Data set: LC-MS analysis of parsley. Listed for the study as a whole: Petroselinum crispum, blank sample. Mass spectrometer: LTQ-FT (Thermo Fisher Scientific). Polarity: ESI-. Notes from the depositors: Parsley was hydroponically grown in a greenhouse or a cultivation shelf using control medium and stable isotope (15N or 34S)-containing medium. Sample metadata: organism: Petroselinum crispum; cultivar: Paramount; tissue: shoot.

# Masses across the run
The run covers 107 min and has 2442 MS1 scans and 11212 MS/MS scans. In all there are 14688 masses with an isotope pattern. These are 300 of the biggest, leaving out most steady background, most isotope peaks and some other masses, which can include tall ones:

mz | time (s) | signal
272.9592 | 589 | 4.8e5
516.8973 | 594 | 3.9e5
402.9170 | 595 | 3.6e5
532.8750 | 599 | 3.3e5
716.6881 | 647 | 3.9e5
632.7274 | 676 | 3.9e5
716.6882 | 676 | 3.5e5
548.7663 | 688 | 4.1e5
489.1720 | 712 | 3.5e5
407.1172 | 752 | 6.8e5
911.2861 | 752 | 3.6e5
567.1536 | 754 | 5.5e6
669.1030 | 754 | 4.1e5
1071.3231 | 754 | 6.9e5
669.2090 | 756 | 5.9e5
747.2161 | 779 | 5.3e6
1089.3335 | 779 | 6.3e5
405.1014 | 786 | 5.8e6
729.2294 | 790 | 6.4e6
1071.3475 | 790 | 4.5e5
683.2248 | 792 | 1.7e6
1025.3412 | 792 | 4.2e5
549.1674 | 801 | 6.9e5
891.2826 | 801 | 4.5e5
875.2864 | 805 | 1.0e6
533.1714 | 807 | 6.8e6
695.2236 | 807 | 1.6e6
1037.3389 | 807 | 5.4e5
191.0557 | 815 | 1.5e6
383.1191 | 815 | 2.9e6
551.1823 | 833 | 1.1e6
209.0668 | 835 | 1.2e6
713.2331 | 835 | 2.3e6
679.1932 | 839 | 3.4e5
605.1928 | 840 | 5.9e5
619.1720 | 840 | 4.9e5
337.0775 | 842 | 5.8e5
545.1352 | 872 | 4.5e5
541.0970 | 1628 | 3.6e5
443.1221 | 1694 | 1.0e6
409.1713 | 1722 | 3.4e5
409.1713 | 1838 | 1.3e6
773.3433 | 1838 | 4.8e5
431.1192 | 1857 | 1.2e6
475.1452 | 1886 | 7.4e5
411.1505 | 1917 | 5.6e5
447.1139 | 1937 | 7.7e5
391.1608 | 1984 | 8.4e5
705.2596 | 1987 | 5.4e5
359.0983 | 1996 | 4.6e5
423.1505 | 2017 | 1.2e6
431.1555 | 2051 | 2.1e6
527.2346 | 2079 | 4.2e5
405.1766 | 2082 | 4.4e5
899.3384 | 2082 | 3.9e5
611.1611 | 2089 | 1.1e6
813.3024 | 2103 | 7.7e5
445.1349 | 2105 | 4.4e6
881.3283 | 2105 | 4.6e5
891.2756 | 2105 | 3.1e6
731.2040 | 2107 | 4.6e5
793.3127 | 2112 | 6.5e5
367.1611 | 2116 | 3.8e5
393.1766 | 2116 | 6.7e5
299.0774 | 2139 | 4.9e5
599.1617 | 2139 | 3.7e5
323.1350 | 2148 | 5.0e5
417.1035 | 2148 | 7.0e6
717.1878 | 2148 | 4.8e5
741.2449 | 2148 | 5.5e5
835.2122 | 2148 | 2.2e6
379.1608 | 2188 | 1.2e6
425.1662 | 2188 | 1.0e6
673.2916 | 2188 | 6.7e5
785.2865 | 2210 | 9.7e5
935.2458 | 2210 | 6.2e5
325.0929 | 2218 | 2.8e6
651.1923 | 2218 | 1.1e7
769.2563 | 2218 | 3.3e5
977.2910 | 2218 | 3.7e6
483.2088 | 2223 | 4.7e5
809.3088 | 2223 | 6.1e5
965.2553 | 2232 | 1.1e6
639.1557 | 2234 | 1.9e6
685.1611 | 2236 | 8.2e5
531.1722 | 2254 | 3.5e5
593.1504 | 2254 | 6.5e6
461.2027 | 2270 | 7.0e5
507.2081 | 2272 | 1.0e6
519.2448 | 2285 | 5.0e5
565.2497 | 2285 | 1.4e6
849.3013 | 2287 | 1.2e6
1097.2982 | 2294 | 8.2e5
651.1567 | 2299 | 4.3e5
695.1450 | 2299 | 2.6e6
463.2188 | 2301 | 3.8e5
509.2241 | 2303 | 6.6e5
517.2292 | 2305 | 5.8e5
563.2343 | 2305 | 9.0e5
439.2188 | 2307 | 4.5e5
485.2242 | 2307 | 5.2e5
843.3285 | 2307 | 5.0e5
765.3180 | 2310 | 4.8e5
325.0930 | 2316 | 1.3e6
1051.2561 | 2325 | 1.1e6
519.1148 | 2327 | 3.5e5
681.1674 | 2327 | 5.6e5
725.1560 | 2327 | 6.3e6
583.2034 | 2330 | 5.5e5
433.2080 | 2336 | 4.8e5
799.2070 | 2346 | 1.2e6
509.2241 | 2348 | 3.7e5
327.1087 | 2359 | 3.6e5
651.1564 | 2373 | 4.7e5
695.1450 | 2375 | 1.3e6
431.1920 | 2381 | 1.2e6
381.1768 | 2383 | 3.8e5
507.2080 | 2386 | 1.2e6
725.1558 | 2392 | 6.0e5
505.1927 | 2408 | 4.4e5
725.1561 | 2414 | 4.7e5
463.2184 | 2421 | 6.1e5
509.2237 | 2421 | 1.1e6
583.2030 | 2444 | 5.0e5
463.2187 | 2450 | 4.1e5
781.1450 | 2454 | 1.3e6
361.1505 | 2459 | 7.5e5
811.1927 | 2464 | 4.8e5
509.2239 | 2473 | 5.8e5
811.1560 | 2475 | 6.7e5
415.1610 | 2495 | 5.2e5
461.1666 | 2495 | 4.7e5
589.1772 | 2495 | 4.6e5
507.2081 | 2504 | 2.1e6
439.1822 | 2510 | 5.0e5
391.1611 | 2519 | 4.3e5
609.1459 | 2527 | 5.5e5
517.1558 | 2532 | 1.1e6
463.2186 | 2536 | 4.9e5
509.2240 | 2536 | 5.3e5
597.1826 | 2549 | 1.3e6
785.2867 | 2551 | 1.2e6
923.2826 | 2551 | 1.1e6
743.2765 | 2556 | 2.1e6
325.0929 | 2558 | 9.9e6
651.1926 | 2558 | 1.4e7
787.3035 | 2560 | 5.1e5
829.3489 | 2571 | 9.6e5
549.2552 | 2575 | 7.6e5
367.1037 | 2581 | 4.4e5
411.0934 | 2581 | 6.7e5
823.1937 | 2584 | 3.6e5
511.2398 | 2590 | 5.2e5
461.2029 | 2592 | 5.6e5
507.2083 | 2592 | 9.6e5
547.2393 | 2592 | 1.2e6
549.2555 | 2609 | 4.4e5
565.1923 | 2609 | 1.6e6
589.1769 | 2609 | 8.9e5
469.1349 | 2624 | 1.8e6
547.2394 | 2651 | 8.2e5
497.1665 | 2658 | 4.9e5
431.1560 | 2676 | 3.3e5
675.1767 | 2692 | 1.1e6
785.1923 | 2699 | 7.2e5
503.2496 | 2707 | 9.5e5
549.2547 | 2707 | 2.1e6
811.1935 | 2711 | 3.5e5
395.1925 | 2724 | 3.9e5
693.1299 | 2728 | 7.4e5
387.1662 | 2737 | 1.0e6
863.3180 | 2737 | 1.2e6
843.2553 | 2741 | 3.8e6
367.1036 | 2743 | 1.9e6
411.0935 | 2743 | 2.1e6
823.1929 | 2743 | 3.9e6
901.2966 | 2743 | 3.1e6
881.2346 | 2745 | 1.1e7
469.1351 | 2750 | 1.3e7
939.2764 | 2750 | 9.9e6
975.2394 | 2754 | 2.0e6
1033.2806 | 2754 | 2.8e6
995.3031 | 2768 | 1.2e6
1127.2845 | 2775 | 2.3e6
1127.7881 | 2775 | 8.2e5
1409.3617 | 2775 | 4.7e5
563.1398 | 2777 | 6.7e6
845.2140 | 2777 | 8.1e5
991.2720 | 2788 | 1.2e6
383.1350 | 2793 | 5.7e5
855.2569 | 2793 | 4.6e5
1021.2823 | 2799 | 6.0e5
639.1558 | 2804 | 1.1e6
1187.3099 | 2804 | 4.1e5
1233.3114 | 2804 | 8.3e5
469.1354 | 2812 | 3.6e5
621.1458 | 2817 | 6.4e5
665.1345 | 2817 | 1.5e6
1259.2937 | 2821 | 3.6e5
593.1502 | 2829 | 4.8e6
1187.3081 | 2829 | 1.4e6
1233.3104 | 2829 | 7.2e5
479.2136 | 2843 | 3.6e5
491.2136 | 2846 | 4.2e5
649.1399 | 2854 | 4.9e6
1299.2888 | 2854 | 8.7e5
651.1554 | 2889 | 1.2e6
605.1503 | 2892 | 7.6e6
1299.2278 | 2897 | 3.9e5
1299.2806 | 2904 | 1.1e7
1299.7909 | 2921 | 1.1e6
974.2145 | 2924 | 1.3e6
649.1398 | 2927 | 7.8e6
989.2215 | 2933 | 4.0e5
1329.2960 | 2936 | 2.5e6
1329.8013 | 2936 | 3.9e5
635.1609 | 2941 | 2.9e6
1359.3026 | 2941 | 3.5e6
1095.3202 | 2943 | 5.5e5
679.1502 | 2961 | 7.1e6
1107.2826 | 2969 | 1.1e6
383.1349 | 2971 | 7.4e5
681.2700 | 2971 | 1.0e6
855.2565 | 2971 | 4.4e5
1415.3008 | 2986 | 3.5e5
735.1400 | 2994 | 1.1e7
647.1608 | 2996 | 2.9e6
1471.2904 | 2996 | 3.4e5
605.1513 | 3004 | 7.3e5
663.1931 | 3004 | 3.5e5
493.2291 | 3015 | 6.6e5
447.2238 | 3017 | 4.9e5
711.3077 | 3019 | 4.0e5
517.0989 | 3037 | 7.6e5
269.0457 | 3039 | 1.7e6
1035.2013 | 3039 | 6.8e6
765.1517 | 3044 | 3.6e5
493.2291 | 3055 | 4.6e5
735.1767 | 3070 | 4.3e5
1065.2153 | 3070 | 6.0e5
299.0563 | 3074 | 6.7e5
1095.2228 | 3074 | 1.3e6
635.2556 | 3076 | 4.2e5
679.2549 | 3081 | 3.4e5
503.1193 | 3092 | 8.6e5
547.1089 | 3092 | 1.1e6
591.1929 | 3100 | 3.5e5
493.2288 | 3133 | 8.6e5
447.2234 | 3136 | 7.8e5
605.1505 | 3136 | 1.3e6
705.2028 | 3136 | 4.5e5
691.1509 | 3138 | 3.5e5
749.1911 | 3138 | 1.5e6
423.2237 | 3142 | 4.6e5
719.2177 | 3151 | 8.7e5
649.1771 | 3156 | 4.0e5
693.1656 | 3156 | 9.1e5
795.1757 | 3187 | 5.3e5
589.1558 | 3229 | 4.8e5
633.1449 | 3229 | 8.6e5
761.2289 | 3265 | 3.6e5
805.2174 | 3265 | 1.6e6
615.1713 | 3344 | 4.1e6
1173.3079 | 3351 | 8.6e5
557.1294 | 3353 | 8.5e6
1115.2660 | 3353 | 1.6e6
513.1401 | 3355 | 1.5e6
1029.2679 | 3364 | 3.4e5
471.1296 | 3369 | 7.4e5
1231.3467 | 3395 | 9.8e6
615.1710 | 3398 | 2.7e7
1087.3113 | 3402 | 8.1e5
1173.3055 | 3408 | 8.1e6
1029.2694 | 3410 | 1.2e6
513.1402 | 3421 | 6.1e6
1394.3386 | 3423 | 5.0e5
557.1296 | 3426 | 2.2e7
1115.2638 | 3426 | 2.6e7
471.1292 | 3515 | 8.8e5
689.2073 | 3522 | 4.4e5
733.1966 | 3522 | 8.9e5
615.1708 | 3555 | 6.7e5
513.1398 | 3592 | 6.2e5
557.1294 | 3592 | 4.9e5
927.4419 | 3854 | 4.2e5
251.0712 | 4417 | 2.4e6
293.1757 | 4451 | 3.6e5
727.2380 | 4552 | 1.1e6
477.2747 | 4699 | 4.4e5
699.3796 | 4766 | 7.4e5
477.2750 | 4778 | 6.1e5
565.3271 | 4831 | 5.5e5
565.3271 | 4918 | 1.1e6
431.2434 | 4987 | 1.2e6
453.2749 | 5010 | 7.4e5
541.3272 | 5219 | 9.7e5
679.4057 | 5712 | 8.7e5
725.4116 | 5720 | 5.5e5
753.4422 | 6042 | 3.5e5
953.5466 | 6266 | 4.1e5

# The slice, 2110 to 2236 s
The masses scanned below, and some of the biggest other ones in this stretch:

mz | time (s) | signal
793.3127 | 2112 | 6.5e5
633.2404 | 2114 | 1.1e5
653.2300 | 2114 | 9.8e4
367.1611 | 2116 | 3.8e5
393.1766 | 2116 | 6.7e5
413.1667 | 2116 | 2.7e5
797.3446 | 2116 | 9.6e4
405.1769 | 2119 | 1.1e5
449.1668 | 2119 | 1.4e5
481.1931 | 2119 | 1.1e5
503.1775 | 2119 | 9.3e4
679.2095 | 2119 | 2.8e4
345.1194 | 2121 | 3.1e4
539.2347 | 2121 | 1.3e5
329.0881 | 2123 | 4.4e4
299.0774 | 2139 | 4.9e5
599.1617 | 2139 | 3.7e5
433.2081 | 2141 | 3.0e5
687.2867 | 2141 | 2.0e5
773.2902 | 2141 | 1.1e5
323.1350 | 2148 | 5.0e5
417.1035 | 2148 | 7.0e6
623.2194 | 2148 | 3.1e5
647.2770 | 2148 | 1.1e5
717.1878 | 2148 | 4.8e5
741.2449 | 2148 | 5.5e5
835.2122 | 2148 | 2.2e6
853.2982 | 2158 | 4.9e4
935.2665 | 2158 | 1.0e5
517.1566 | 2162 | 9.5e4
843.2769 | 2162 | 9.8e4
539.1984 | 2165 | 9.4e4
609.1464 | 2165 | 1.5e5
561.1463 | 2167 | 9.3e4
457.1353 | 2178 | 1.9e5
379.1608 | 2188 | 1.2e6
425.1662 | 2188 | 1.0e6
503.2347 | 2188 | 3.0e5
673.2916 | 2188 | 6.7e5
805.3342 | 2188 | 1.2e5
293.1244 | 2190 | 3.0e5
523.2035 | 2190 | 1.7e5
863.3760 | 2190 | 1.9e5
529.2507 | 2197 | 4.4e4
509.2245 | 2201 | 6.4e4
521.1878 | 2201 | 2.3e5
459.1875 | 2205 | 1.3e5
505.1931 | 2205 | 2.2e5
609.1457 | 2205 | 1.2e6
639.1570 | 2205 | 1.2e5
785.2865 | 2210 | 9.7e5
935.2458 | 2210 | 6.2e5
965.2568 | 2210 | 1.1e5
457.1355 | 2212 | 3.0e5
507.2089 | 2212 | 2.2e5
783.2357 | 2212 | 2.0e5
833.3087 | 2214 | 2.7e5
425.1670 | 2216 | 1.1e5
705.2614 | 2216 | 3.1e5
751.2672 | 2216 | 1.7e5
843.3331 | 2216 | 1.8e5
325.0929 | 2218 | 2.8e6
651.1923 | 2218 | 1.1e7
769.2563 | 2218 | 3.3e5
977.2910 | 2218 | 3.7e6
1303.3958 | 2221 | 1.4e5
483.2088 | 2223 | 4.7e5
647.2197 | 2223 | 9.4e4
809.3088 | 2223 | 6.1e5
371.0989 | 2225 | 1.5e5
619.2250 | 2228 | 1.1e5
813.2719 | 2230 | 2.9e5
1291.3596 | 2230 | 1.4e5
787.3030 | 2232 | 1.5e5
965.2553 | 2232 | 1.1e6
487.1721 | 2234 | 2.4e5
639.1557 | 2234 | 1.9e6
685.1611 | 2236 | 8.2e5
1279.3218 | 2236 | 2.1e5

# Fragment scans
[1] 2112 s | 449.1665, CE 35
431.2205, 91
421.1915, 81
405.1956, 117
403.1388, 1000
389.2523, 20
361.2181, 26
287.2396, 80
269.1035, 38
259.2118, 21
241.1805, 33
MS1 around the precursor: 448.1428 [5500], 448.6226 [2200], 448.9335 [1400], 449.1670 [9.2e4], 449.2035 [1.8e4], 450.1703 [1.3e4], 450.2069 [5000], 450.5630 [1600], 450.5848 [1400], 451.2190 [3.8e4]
Ion formula probably C19H29O12-. This scan alone may not settle the call. Some main peaks are unassigned, so the spectrum may be mixed.

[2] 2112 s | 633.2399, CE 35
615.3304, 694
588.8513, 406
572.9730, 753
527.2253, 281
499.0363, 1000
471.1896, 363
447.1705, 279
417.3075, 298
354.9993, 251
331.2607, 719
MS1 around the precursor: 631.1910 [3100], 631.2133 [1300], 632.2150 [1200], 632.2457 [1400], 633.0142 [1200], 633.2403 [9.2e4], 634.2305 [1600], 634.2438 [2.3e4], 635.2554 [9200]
Ion formula probably C28H41O16-. This scan alone may not settle the call. Some main peaks are unassigned, so the spectrum may be mixed.

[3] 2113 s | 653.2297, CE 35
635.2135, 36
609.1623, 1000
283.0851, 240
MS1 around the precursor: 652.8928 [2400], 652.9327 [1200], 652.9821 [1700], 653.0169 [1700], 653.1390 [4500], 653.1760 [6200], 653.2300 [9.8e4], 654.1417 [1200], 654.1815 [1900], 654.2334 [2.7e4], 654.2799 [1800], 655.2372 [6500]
Formula only (level 4): C31H33F3N8O3S, [M-H]-.
Fragment ions:
  m/z 609.1623 C28H24F3N8O3S- loss of C3H8

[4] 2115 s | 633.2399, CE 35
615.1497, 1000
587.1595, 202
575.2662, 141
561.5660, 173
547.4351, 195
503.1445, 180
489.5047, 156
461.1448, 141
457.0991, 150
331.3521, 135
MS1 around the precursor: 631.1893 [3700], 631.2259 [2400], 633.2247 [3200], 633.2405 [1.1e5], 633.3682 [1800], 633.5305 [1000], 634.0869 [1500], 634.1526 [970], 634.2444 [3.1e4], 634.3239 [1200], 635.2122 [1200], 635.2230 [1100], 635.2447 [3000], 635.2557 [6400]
Ion formula probably C28H41O16-. This scan alone may not settle the call. Some main peaks are unassigned, so the spectrum may be mixed.

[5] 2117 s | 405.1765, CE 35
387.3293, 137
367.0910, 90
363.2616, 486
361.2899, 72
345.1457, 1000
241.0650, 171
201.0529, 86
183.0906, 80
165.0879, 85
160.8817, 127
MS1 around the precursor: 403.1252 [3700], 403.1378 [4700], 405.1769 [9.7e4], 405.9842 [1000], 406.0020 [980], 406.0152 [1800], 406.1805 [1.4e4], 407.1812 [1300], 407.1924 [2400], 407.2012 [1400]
Ion formula probably C18H29O10-. Some main peaks are unassigned, so the spectrum may be mixed.

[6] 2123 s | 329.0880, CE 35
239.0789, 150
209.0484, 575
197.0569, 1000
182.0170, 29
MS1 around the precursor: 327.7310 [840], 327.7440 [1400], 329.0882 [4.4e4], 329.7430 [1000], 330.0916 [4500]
Ion formula probably C14H17O9-. This scan alone may not settle the call. Some main peaks are unassigned, so the spectrum may be mixed.

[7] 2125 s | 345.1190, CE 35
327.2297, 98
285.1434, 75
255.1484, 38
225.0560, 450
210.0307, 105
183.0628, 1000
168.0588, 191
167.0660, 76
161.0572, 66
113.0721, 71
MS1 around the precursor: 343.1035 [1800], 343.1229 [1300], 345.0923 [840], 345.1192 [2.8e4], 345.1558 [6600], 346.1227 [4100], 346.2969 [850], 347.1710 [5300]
Ion formula probably C15H21O9-. Some main peaks are unassigned, so the spectrum may be mixed.

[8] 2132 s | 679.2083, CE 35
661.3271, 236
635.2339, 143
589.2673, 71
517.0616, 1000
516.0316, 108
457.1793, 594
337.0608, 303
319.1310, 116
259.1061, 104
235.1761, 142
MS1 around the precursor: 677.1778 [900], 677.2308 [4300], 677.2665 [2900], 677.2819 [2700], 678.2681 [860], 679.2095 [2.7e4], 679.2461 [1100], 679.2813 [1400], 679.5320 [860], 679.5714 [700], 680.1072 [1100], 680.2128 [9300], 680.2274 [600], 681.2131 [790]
Tentative formulas, best first: C33H35N4O10S- 0.11.

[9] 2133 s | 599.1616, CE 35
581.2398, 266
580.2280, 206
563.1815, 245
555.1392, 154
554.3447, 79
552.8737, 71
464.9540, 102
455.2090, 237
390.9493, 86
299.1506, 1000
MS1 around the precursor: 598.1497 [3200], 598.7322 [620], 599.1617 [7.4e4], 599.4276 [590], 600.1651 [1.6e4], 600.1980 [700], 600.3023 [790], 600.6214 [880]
Ion formula probably C26H31O16-. This scan alone may not settle the call.

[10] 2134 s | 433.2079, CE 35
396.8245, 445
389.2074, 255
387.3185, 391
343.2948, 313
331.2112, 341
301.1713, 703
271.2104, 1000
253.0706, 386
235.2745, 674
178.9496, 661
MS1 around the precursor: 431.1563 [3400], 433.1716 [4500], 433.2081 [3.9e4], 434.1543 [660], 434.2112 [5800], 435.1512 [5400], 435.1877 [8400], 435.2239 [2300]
Ion formula probably C20H33O10-. Some main peaks are unassigned, so the spectrum may be mixed.

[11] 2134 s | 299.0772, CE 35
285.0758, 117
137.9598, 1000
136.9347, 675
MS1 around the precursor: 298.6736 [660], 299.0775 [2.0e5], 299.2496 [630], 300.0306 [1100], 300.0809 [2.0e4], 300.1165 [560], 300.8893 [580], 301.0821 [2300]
Ion formula probably C13H15O8-. Possibly formed in the source. Some main peaks are unassigned, so the spectrum may be mixed.

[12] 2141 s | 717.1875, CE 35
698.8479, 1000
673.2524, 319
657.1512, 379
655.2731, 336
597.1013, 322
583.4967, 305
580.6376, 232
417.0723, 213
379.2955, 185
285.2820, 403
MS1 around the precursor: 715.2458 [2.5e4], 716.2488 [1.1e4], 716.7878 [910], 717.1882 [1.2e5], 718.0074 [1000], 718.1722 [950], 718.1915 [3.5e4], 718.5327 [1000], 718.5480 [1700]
Ion formula probably C30H37O20-. Some main peaks are unassigned, so the spectrum may be mixed.

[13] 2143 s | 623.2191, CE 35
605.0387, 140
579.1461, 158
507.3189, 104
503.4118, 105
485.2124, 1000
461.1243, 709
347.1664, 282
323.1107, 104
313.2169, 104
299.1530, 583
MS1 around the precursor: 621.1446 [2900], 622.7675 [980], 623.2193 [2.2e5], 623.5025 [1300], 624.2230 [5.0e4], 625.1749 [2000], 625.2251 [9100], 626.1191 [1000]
Unassigned.

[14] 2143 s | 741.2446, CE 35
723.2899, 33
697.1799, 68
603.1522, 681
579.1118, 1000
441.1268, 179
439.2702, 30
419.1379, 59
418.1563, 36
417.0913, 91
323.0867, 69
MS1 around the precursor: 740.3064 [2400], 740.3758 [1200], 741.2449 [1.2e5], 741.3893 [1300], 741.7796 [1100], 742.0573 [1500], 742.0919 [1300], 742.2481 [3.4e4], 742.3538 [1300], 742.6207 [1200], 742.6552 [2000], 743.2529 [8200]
No annotation.

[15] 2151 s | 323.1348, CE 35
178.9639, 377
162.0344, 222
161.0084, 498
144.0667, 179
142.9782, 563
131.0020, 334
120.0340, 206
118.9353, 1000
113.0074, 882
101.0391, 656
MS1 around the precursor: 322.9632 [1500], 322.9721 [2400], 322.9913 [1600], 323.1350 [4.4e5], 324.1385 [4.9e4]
No confident match or formula.

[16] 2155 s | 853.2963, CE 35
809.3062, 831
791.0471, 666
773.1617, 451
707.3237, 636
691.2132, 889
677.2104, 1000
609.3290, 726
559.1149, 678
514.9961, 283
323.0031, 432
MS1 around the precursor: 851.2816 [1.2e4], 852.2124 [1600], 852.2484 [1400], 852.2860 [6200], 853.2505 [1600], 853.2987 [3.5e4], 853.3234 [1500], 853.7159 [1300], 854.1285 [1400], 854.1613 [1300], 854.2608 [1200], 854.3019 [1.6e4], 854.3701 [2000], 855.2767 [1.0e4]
Precursor loses CO2 to 809.3062.

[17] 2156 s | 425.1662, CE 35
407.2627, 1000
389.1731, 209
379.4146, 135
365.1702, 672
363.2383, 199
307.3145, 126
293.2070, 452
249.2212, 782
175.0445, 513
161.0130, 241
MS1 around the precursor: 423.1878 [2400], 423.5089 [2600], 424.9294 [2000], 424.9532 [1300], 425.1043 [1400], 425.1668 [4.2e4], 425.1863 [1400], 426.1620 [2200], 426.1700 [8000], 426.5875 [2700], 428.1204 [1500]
Ion formula probably C17H29O12-. This scan alone may not settle the call. Some main peaks are unassigned, so the spectrum may be mixed.

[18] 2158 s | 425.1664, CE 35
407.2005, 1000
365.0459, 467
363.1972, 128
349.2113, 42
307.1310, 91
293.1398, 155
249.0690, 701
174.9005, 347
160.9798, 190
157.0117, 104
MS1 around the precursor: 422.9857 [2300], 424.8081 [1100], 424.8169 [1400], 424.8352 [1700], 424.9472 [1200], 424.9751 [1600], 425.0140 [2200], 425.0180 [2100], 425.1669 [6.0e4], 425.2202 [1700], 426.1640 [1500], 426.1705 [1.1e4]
Ion formula probably C17H29O12-. This scan alone may not settle the call. Some main peaks are unassigned, so the spectrum may be mixed.

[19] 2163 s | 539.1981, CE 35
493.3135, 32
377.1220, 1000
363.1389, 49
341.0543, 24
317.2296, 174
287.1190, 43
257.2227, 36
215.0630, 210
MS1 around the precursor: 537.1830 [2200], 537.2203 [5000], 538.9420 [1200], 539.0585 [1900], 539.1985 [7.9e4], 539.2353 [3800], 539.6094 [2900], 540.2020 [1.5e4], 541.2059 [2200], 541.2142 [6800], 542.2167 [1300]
Tentative formulas, best first: C30H30F3N2O2S- 0.45.

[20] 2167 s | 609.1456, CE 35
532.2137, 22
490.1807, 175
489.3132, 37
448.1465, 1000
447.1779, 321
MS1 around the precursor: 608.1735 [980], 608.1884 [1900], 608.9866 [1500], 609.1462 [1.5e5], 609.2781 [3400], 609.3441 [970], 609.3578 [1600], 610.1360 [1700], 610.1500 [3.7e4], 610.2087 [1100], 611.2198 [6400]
The ion is C27H29O16-. This scan alone may not settle the call. Some main peaks are unassigned, so the spectrum may be mixed.

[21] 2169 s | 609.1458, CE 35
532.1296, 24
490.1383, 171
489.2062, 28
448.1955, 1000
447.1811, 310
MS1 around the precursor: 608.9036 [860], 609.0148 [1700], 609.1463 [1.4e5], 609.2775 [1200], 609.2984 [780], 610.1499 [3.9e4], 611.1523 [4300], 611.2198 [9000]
The ion is C27H29O16-. This scan alone may not settle the call. Some main peaks are unassigned, so the spectrum may be mixed.

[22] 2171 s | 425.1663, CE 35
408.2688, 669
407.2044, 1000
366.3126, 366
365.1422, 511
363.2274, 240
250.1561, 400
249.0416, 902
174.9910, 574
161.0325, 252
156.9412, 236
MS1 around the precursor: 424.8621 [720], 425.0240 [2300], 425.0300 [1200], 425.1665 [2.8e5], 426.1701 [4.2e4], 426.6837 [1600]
Ion formula probably C17H29O12-. This scan alone may not settle the call. Some main peaks are unassigned, so the spectrum may be mixed.

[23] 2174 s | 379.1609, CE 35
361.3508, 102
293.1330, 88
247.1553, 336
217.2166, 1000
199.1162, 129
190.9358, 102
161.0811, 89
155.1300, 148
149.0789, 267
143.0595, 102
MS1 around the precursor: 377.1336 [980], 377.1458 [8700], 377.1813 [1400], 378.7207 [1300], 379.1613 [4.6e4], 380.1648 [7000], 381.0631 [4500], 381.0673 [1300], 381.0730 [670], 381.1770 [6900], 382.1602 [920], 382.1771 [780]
Ion formula probably C16H27O10-. Another ion of the same compound would help confirm this. Some main peaks are unassigned, so the spectrum may be mixed.

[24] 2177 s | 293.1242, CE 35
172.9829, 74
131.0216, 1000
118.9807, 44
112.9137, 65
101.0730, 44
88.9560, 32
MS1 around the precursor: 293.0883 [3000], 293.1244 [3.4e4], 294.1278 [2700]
Tentative formulas, best first: C13H17N4O4- 0.11.

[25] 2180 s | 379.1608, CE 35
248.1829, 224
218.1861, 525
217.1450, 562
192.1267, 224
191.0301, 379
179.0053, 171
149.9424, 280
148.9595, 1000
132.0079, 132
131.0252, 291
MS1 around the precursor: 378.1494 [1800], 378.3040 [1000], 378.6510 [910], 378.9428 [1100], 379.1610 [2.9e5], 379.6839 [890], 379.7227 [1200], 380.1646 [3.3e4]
Ion formula probably C16H27O10-. Another ion of the same compound would help confirm this. Some main peaks are unassigned, so the spectrum may be mixed.

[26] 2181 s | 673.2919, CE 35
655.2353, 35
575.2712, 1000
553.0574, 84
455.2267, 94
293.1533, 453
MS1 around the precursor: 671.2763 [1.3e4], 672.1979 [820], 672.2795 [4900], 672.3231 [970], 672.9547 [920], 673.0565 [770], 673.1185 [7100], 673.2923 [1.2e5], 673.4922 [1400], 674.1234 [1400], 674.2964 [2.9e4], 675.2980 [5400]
Tentative formulas, best first: C32H51O11P2- 0.42.

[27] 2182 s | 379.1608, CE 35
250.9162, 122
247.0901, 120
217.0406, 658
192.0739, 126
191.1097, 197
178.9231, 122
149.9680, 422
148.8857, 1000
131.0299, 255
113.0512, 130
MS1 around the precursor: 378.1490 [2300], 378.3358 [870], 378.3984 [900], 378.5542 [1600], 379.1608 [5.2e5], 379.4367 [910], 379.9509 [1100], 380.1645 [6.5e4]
Ion formula probably C16H27O10-. Another ion of the same compound would help confirm this. Some main peaks are unassigned, so the spectrum may be mixed.

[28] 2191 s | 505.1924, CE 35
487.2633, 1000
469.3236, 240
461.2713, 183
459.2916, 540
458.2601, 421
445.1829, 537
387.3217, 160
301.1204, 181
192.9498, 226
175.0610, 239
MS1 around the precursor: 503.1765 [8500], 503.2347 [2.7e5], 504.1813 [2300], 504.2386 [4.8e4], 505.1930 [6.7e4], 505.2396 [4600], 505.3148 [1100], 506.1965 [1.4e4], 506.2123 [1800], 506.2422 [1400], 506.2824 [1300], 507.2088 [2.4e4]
Ion formula probably C22H33O13-. Some main peaks are unassigned, so the spectrum may be mixed.

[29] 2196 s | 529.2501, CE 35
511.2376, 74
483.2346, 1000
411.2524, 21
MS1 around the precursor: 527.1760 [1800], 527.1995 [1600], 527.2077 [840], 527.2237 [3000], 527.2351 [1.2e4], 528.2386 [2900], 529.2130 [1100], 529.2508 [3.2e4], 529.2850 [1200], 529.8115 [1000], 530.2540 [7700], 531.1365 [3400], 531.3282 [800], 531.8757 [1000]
Tentative formulas, best first: C35H33N2O3- 0.81.

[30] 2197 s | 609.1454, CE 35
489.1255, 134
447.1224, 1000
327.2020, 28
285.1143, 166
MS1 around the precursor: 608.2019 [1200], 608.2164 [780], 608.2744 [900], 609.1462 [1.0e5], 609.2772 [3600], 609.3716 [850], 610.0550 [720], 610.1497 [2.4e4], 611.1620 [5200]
Ion formula probably C27H29O16-. Some main peaks are unassigned, so the spectrum may be mixed.

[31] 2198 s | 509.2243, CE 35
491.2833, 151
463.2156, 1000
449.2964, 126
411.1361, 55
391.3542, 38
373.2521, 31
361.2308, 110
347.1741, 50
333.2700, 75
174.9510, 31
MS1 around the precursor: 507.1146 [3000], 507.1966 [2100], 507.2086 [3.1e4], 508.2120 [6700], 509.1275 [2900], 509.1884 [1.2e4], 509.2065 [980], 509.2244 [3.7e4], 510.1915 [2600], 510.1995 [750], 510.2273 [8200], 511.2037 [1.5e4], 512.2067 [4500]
Ion formula probably C22H37O13-.

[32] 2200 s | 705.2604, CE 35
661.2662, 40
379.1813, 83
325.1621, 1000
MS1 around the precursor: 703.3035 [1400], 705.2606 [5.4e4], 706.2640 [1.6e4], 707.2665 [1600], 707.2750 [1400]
Formula C35H41F3N2O10 ([M-H]-), rings plus double bonds: 15. No structure assigned.

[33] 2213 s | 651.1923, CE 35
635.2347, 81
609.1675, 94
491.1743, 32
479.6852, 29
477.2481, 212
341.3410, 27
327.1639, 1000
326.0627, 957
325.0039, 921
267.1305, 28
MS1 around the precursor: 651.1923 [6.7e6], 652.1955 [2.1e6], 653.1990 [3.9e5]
Ion formula probably C30H35O16-. This scan alone may not settle the call.

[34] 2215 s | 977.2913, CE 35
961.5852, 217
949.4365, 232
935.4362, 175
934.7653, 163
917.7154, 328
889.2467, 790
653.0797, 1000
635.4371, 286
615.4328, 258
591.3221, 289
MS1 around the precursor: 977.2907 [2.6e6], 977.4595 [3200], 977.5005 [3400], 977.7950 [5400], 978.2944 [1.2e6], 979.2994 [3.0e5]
Ion formula probably C45H53O24-. This scan alone may not settle the call.

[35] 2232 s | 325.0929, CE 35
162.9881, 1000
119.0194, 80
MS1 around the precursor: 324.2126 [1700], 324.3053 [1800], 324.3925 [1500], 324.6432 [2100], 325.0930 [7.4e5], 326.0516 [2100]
Ion formula probably C15H17O8-. This scan alone may not settle the call.
Fragment ions:
  m/z 162.9881 C4H3O7- loss of C11H14O

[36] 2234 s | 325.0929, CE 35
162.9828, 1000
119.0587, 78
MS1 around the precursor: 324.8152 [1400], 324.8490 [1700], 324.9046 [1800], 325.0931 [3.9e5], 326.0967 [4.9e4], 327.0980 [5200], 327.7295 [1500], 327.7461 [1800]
Ion formula probably C15H17O8-. This scan alone may not settle the call. Some main peaks are unassigned, so the spectrum may be mixed.

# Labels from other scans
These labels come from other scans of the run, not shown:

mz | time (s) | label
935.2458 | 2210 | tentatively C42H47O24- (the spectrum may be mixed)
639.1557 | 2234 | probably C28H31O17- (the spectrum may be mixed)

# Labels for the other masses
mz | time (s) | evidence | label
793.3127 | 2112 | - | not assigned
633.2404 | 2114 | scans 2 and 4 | tentatively C28H41O16- (the spectrum may be mixed)
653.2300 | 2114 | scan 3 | probably C31H33F3N8O3S [M-H]-
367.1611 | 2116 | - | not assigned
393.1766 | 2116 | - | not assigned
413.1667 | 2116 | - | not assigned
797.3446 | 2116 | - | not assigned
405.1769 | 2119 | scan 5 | tentatively C18H29O10- (the spectrum may be mixed)
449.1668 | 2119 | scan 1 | tentatively C19H29O12- (the spectrum may be mixed)
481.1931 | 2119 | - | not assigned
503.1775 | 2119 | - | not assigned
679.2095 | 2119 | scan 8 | not assigned
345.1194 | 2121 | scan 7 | tentatively C15H21O9- (the spectrum may be mixed)
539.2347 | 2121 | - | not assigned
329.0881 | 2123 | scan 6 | tentatively C14H17O9- (the spectrum may be mixed)
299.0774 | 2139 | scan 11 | tentatively C13H15O8- (the spectrum may be mixed)
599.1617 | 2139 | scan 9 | tentatively C26H31O16-
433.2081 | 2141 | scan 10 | tentatively C20H33O10- (the spectrum may be mixed)
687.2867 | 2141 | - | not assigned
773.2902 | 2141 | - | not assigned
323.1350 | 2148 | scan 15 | not assigned
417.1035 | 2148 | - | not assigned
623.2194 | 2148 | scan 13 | not assigned
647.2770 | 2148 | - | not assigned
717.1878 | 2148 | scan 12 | tentatively C30H37O20- (the spectrum may be mixed)
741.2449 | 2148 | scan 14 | not assigned
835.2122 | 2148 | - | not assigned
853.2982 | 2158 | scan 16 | not assigned
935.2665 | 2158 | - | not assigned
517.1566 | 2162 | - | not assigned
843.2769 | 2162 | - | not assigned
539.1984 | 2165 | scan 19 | not assigned
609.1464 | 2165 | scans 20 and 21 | probably C27H29O16- (the spectrum may be mixed)
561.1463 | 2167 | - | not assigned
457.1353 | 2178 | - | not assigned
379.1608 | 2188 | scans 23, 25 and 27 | tentatively C16H27O10- (the spectrum may be mixed)
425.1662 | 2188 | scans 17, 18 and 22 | tentatively C17H29O12- (the spectrum may be mixed)
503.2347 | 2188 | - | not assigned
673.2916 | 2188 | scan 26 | not assigned
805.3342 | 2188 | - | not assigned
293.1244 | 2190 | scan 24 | not assigned
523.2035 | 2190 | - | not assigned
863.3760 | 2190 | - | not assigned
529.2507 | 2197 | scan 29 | not assigned
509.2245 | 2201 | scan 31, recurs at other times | tentatively C22H37O13- (perhaps background, or a peak's tail)
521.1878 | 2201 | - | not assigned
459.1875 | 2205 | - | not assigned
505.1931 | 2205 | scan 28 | tentatively C22H33O13- (the spectrum may be mixed)
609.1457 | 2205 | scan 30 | tentatively C27H29O16- (the spectrum may be mixed)
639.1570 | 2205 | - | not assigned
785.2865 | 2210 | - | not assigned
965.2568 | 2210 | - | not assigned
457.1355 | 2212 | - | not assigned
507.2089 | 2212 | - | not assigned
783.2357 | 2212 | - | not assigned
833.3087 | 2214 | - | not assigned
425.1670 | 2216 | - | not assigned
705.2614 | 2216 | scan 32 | probably C35H41F3N2O10 [M-H]-
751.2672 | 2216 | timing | probably [M+HCOO]- of the molecule that gives 705.2614 (C35H41F3N2O10)
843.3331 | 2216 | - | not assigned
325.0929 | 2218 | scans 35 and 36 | tentatively C15H17O8-
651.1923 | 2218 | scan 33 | tentatively C30H35O16-
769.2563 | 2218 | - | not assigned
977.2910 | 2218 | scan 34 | tentatively C45H53O24-
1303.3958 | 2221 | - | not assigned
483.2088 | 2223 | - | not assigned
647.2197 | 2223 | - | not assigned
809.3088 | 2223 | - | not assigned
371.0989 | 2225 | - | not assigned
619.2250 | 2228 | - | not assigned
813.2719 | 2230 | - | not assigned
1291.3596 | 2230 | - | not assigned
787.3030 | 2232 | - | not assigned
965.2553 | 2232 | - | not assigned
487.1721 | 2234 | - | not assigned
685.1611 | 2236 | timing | probably [M+HCOO]- of the molecule that gives 639.1557 (C28H32O17)
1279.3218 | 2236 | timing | probably [2M-H]- of the molecule that gives 639.1557 (C28H32O17)

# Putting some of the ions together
- At 2216 s, 2 masses probably come from one molecule, C35H41F3N2O10: 705.2614 [M-H]- and 751.2672 [M+HCOO]-.
- At 2234 s, 3 masses probably come from one molecule, C28H32O17: 639.1557 [M-H]-, 685.1611 [M+HCOO]- and 1279.3218 [2M-H]-.